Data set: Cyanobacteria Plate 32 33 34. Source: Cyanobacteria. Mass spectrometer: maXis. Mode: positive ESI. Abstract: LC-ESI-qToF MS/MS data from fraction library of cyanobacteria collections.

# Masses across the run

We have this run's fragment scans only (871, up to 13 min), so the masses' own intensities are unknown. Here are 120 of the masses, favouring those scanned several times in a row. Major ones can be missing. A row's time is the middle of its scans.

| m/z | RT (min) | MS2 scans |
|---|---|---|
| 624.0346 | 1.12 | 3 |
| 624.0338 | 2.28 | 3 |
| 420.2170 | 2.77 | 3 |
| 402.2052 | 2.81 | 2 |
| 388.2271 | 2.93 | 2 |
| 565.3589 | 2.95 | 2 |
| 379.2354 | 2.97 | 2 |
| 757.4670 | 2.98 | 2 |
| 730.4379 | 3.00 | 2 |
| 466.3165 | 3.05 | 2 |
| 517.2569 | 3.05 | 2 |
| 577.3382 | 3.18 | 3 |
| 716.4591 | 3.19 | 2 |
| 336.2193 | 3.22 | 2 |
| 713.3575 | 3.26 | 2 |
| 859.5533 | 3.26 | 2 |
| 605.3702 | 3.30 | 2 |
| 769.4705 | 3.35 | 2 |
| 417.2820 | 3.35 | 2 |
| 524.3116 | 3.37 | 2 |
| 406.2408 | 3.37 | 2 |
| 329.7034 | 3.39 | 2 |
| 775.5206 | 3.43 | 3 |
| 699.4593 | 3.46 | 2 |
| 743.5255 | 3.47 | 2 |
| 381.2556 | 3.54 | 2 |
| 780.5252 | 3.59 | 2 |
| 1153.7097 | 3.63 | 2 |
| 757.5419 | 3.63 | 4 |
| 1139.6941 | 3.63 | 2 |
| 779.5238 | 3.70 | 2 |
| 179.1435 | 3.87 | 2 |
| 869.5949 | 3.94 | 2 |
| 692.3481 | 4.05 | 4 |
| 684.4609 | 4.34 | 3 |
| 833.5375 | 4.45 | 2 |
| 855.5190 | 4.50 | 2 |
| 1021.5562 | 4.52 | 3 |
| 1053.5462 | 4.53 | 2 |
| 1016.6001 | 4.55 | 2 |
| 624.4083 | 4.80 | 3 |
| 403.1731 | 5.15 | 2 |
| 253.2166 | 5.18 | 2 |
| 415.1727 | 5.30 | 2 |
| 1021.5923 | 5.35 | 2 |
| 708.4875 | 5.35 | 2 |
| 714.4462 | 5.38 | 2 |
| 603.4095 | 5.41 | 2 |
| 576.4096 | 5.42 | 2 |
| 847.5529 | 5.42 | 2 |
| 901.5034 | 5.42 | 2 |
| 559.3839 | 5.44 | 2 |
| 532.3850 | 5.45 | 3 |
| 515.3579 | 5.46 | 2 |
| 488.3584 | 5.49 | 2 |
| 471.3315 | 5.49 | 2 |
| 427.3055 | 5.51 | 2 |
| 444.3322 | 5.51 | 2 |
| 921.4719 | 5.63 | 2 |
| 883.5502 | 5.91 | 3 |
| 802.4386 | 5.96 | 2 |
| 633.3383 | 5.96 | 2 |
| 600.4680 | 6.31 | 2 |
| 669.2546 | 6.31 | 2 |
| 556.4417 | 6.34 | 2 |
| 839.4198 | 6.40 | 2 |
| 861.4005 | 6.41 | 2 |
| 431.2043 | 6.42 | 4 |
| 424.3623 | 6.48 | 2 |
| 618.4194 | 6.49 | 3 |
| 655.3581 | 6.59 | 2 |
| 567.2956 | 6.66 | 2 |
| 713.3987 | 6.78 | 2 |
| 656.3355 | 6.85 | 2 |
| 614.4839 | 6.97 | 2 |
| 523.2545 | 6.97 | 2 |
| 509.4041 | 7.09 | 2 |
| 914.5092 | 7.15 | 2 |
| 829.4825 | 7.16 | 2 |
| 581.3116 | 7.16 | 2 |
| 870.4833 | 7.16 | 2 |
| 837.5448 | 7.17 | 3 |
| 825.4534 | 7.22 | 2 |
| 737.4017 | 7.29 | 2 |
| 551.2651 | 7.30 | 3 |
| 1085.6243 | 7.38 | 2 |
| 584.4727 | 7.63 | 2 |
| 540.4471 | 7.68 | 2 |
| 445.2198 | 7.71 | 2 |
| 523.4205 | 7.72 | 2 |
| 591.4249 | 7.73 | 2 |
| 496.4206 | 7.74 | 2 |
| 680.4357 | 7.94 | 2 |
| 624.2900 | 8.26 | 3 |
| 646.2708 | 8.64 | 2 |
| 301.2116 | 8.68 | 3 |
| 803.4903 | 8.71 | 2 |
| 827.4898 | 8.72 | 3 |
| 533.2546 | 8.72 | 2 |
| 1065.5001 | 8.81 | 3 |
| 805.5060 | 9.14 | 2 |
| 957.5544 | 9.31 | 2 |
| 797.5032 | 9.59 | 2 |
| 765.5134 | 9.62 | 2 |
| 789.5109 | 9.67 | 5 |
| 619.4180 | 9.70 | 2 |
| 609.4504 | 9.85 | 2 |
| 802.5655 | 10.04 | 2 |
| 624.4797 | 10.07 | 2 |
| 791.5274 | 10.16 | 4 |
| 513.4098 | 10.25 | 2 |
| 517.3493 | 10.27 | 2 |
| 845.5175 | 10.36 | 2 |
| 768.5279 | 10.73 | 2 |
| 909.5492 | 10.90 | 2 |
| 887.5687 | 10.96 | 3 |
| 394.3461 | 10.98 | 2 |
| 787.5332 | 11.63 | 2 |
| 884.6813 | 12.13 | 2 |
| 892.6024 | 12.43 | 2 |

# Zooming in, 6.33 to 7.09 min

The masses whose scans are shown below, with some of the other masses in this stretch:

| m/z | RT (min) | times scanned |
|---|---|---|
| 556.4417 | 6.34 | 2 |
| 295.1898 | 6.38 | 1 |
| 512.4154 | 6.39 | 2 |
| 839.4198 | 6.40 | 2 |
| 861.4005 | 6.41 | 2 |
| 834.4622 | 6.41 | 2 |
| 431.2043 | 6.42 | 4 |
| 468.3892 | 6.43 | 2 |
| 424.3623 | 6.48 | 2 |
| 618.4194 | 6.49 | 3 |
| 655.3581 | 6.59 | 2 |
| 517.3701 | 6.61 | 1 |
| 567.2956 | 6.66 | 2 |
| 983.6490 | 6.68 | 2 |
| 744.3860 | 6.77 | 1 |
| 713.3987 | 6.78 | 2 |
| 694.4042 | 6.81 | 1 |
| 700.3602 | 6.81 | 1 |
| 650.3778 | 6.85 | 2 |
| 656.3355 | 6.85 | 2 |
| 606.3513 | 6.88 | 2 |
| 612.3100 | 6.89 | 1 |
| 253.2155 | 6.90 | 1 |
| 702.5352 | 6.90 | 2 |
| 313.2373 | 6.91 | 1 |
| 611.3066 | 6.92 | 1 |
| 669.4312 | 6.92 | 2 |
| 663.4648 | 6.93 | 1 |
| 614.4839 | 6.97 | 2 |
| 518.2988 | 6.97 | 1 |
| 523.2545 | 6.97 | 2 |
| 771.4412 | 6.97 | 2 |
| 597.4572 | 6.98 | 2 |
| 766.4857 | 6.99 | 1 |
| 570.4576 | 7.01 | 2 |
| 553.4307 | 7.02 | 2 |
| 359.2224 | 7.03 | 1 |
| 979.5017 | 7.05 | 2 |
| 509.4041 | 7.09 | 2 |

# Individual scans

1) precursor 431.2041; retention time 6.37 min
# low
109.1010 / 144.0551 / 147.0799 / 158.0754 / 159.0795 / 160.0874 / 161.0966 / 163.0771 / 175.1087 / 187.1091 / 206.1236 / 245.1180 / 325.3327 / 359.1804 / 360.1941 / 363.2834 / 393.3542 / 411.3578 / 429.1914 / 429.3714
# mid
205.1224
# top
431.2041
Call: Likely formula C22H32O7 ([M+Na]+, ion C22H32NaO7+).
Ranked candidates for C22H32O7 [M+Na]+: Anaenoic acid, CCCCCc1cccc(OC)c1C(=O)OC(C(=O)OC(C)C(=O)O)C(C)CC (0.50); something else (0.50)
Peak formulas, by exact mass: 431.2041 precursor; 359.1804 C19H28NaO5+ loss of C3H4O2; 245.1180 C15H17O3+; 205.1224 C13H17O2+; 187.1091 C11H16NaO+; 175.1087 C10H16NaO+; 161.0966 C11H13O+; 159.0795 C11H11O+; 147.0799 C10H11O+; 109.1010 C8H13+

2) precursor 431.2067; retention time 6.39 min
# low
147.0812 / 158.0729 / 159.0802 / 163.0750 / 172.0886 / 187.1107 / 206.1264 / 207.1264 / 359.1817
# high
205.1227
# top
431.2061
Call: Likely formula C22H32O7 ([M+Na]+, ion C22H32NaO7+).
Ranked candidates for C22H32O7 [M+Na]+: Anaenoic acid, CCCCCc1cccc(OC)c1C(=O)OC(C(=O)OC(C)C(=O)O)C(C)CC (0.50); something else (0.50)
Peak formulas, by exact mass: 431.2061 precursor; 359.1817 C19H28NaO5+ loss of C3H4O2; 205.1227 C13H17O2+; 187.1107 C13H15O+; 163.0750 C10H11O2+; 159.0802 C11H11O+; 147.0812 C10H11O+

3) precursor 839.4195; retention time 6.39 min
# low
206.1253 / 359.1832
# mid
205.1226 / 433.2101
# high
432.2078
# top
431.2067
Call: Comes out with scan 1, and the two masses fit one molecule, C22H32O7, as [M+Na]+ there and [2M+Na]+ here. That would make the ion C44H64NaO14+.
Peak formulas, by exact mass: 205.1226 C13H17O2+

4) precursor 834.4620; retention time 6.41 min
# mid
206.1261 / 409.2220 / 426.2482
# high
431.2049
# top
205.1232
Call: Comes out with scan 1, and together they fit one molecule, C22H32O7, as [M+Na]+ there and [2M+NH4]+ here. So this ion is probably C44H68NO14+.
Peak formulas, by exact mass: 431.2049 C24H31O7+; 426.2482 C22H36NO7+; 409.2220 C22H33O7+; 205.1232 C13H17O2+

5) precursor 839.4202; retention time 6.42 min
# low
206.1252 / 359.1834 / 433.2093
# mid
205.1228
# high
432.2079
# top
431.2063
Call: Elutes with scan 1, and the two masses fit one molecule, C22H32O7, as [M+Na]+ there and [2M+Na]+ here. That would make the ion C44H64NaO14+.
Peak formulas, by exact mass: 205.1228 C13H17O2+

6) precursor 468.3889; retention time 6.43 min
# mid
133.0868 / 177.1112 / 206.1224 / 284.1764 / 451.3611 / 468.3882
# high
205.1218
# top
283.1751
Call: Likely formula C24H50O7 ([M+NH4]+, ion C24H54NO7+). Likely class: Organooxygen compounds.
Ranked candidates for C24H50O7 [M+NH4]+: Hexaethylene glycol monododecyl ether, CCCCCCCCCCCCOCCOCCOCCOCCOCCOCCO (0.45); CCCCCCCCCCC(C)OCCOCCOCCOCCOCCOCCO (in silico) (0.04); CCCCCCCC(CCCC)OCCOCCOCCOCCOCCOCCO (0.03); something else (0.48)
Peak formulas, by exact mass: 468.3882 precursor; 451.3611 C24H51O7+ loss of NH3; 283.1751 C12H27O7+; 205.1218 C13H17O2+

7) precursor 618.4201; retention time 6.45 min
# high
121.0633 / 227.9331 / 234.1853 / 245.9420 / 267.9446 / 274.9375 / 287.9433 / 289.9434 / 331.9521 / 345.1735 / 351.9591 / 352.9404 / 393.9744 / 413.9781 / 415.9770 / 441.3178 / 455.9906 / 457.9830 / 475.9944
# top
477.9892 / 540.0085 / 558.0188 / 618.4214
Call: Tentative composition C32H60NO10+. This scan alone may not settle the call. Much of the strong signal is not assigned to this ion.

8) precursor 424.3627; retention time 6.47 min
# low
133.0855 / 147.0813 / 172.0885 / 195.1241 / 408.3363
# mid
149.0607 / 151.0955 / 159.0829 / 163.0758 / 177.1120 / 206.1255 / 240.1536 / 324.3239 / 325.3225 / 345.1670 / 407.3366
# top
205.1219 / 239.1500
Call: Tentative composition C22H50NO6+.

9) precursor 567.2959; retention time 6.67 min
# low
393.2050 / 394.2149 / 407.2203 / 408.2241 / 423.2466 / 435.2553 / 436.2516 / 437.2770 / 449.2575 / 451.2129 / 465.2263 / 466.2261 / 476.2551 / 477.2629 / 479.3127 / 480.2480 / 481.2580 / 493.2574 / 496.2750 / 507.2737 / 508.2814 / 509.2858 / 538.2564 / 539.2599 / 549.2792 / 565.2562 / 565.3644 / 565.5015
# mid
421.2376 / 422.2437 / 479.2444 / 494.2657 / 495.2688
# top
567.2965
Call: Likely formula C34H38N4O4 ([M+H]+, ion C34H39N4O4+).
Peak formulas, by exact mass: 567.2965 precursor; 538.2564 C32H34N4O4+•; 507.2737 C32H35N4O2+ loss of C2H4O2; 494.2657 C33H36NO3+ loss of CH3N3O; 493.2574 C31H33N4O2+ loss of C3H6O2; 481.2580 C30H33N4O2+ loss of C4H6O2; 479.2444 C30H31N4O2+ loss of C4H8O2; 477.2629 C31H33N4O+ loss of C3H6O3; 466.2261 C33H28N3+; 465.2263 C29H29N4O2+; 451.2129 C28H27N4O2+; 436.2516 C30H32N2O+•; 435.2553 C29H31N4+

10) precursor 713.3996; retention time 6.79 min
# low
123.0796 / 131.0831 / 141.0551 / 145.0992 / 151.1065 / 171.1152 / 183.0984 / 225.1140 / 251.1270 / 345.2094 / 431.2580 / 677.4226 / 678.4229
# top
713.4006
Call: Losses from the precursor: HCl to 677.4226. Low-mass fragments fit 141.0551 C7H9O3+.

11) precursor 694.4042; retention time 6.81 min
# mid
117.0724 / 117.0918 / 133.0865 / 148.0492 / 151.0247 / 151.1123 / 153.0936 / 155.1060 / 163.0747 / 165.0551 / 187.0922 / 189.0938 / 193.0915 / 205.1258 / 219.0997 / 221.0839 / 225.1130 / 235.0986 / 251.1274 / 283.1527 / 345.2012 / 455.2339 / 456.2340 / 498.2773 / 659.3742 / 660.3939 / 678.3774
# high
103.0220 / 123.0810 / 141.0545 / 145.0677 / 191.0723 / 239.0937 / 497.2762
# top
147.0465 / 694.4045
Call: Low-mass fragments fit 151.1123 C10H15O+, 133.0865 C6H13O3+, 123.0810 C8H11O+, 117.0918 C6H13O2+.

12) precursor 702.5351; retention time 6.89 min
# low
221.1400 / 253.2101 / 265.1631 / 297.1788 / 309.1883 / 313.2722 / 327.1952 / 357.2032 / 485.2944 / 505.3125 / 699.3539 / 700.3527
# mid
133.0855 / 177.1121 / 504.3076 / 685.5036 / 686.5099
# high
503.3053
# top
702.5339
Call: Likely formula C35H72O12 ([M+NH4]+, ion C35H76NO12+).
Ranked candidates for C35H72O12 [M+NH4]+: CCCCCCCCCCCC(C)OCCOCCOCCOCCOCCOCCOCCOCCOCCOCCOCCO (in silico) (0.06); CCCCCCCCCCCCCOCCOCCOCCOCCOCCOCCOCCOCCOCCOCCOCCO (0.05); something else (0.89)
Peak formulas, by exact mass: 702.5339 precursor; 503.3053 C22H47O12+; 327.1952 C21H27O3+; 313.2722 C19H37O3+; 265.1631 C12H25O6+; 221.1400 C13H19NO2+•; 177.1121 C8H17O4+; 133.0855 C6H13O3+

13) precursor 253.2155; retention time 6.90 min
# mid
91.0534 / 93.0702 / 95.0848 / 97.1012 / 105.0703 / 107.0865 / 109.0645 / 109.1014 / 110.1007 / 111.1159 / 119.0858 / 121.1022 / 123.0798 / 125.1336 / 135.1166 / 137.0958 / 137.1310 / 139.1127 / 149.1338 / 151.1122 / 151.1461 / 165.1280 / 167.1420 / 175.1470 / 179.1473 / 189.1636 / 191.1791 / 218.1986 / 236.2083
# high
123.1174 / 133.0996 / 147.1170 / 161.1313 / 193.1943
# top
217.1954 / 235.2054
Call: Likely formula C16H28O2 ([M+H]+, ion C16H29O2+).
Ranked candidates for C16H28O2 [M+H]+: 5-[(Z)-dodec-5-enyl]oxolan-2-one, CCCCCCC=CCCCCC1CCC(=O)O1 (0.27); 6-[(Z)-undec-4-enyl]oxan-2-one, CCCCCCC=CCCCC1CCCC(=O)O1 (0.04); something else (0.69)
Peak formulas, by exact mass: 235.2054 C16H27O+ loss of H2O; 217.1954 C16H25+ loss of 2 H2O; 193.1943 C14H25+ loss of C2H4O2; 191.1791 C14H23+ loss of C2H6O2; 189.1636 C14H21+; 175.1470 C13H19+; 167.1420 C11H19O+ loss of C5H10O; 165.1280 C11H17O+ loss of C5H12O; 151.1122 C10H15O+; 139.1127 C9H15O+; 137.0958 C9H13O+; 135.1166 C10H15+; 123.1174 C9H15+; 123.0798 C8H11O+; 119.0858 C9H11+; 111.1159 C8H15+; 109.1014 C8H13+; 109.0645 C7H9O+; 107.0865 C8H11+; 105.0703 C8H9+; 97.1012 C7H13+; 95.0848 C7H11+; 93.0702 C7H9+; 91.0534 C7H7+

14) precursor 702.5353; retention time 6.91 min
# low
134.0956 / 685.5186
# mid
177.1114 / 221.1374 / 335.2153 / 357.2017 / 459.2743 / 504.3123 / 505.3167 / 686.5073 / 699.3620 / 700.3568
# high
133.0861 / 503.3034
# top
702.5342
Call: The ion is C35H76NO12+.
Peak formulas, by exact mass: 702.5342 precursor; 686.5073 C34H72NO12+ loss of CH4; 503.3034 C22H47O12+; 221.1374 C10H21O5+; 177.1114 C8H17O4+; 133.0861 C6H13O3+

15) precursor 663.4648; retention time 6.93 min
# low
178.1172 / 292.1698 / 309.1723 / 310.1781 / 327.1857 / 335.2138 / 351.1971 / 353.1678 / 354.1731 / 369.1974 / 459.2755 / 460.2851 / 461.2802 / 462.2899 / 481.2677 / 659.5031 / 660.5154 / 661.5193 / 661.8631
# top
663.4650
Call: The ion is C33H68NaO11+. Another ion of the same compound would help confirm this.

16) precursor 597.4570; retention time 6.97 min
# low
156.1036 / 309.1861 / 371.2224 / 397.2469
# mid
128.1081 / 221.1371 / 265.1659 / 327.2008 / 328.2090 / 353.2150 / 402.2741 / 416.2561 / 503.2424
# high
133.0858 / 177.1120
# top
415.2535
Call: Likely formula C31H64O10 ([M+H]+, ion C31H65O10+). Likely class: Organooxygen compounds.
Ranked candidates for C31H64O10 [M+H]+: CCCCCCCCCCCC(C)OCCOCCOCCOCCOCCOCCOCCOCCOCCO (in silico) (0.07); CCCCCCCCCCCCCOCCOCCOCCOCCOCCOCCOCCOCCOCCO (0.06); CCCCCCCC(CCCCC)OCCOCCOCCOCCOCCOCCOCCOCCOCCO (0.04); something else (0.83)
Peak formulas, by exact mass: 415.2535 C18H39O10+; 353.2150 C16H33O8+; 327.2008 C14H31O8+; 265.1659 C12H25O6+; 221.1371 C10H21O5+; 177.1120 C8H17O4+; 133.0858 C6H13O3+

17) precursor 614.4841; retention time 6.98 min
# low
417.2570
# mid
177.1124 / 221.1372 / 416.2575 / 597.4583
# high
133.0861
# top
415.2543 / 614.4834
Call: Elutes with scan 16, and the two masses fit one molecule, C31H64O10, as [M+H]+ there and [M+NH4]+ here. The ion is then C31H68NO10+.
Ranked candidates for C31H64O10 [M+NH4]+: CCCCCCCCCCCCCOCCOCCOCCOCCOCCOCCOCCOCCOCCO (0.05); CCCCCCCC(CCCCC)OCCOCCOCCOCCOCCOCCOCCOCCOCCO (0.05); CCCCCCCCCCCC(C)OCCOCCOCCOCCOCCOCCOCCOCCOCCO (in silico) (0.03); something else (0.87)
Peak formulas, by exact mass: 614.4834 precursor; 597.4583 C31H65O10+ loss of NH3; 415.2543 C18H39O10+; 221.1372 C10H21O5+; 177.1124 C8H17O4+; 133.0861 C6H13O3+

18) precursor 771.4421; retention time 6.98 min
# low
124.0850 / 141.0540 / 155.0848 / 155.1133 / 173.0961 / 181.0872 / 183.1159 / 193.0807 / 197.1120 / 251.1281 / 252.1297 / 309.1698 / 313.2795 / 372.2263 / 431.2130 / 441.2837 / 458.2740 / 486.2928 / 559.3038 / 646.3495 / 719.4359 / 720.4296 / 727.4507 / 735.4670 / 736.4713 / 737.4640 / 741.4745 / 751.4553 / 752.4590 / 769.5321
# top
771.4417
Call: Losses from the precursor: HCl to 735.4670, CO2 to 727.4507. Low-mass fragments fit 155.0848 C12H11+.

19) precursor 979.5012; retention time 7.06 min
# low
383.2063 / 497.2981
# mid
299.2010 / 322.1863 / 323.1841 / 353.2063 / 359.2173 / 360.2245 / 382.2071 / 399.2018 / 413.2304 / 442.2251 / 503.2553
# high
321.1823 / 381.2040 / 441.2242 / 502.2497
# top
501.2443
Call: The ion is C52H76NaO16+. Likely class: Prenol lipids.
Peak formulas, by exact mass: 497.2981 C23H45O11+; 399.2018 C20H31O8+; 359.2173 C20H32NaO4+; 353.2063 C21H30NaO3+; 321.1823 C20H26NaO2+; 299.2010 C20H27O2+

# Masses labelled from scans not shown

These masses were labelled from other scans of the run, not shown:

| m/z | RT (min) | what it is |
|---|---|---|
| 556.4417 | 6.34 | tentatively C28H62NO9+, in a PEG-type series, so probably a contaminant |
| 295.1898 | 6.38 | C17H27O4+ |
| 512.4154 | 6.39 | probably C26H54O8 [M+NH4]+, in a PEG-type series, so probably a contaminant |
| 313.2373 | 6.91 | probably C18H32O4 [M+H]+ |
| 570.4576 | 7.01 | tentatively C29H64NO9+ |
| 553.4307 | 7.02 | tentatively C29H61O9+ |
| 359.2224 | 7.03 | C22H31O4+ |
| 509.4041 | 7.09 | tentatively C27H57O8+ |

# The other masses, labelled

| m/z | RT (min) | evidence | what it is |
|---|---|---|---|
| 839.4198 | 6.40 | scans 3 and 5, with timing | probably [2M+Na]+ of the molecule that gives 431.2043 (C22H32O7) |
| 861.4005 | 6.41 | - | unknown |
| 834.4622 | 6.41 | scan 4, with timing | probably [2M+NH4]+ of the molecule that gives 431.2043 (C22H32O7) |
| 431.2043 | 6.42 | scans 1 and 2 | probably C22H32O7 [M+Na]+ |
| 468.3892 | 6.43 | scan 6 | probably C24H50O7 [M+NH4]+, in a PEG-type series, so probably a contaminant |
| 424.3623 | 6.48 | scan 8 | tentatively C22H50NO6+, in a PEG-type series, so probably a contaminant |
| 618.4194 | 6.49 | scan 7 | tentatively C32H60NO10+ (the spectrum may be mixed) |
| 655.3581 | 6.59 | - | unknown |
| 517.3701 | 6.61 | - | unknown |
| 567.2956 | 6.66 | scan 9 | probably C34H38N4O4 [M+H]+ |
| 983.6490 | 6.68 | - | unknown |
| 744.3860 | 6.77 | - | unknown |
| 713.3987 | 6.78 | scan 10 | unknown |
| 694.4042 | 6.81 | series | probably a PEG-type polymer or detergent, in a series 44.026 Da apart in neutral mass |
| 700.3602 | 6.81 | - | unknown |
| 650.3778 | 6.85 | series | probably a PEG-type polymer or detergent, in a series 44.026 Da apart in neutral mass |
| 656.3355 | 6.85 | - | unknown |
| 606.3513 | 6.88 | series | probably a PEG-type polymer or detergent, in a series 44.026 Da apart in neutral mass |
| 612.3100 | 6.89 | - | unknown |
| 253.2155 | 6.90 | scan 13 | probably C16H28O2 [M+H]+ |
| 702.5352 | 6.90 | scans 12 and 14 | probably C35H72O12 [M+NH4]+ |
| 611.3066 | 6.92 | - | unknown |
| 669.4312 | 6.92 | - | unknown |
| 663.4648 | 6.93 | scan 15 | probably C33H68NaO11+ |
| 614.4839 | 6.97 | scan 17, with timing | probably [M+NH4]+ of the molecule that gives 597.4572 (C31H64O10) |
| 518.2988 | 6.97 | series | probably a PEG-type polymer or detergent, in a series 44.026 Da apart in neutral mass |
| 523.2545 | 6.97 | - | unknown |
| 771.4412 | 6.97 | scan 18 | unknown |
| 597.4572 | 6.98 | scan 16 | probably C31H64O10 [M+H]+ |
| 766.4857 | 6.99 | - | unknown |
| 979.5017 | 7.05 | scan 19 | C52H76NaO16+ |

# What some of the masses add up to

- At 6.42 min, 3 masses probably come from one molecule, C22H32O7: 431.2043 [M+Na]+, 839.4198 [2M+Na]+ and 834.4622 [2M+NH4]+.
- At 6.98 min, 2 masses probably come from one molecule, C31H64O10: 597.4572 [M+H]+ and 614.4839 [M+NH4]+.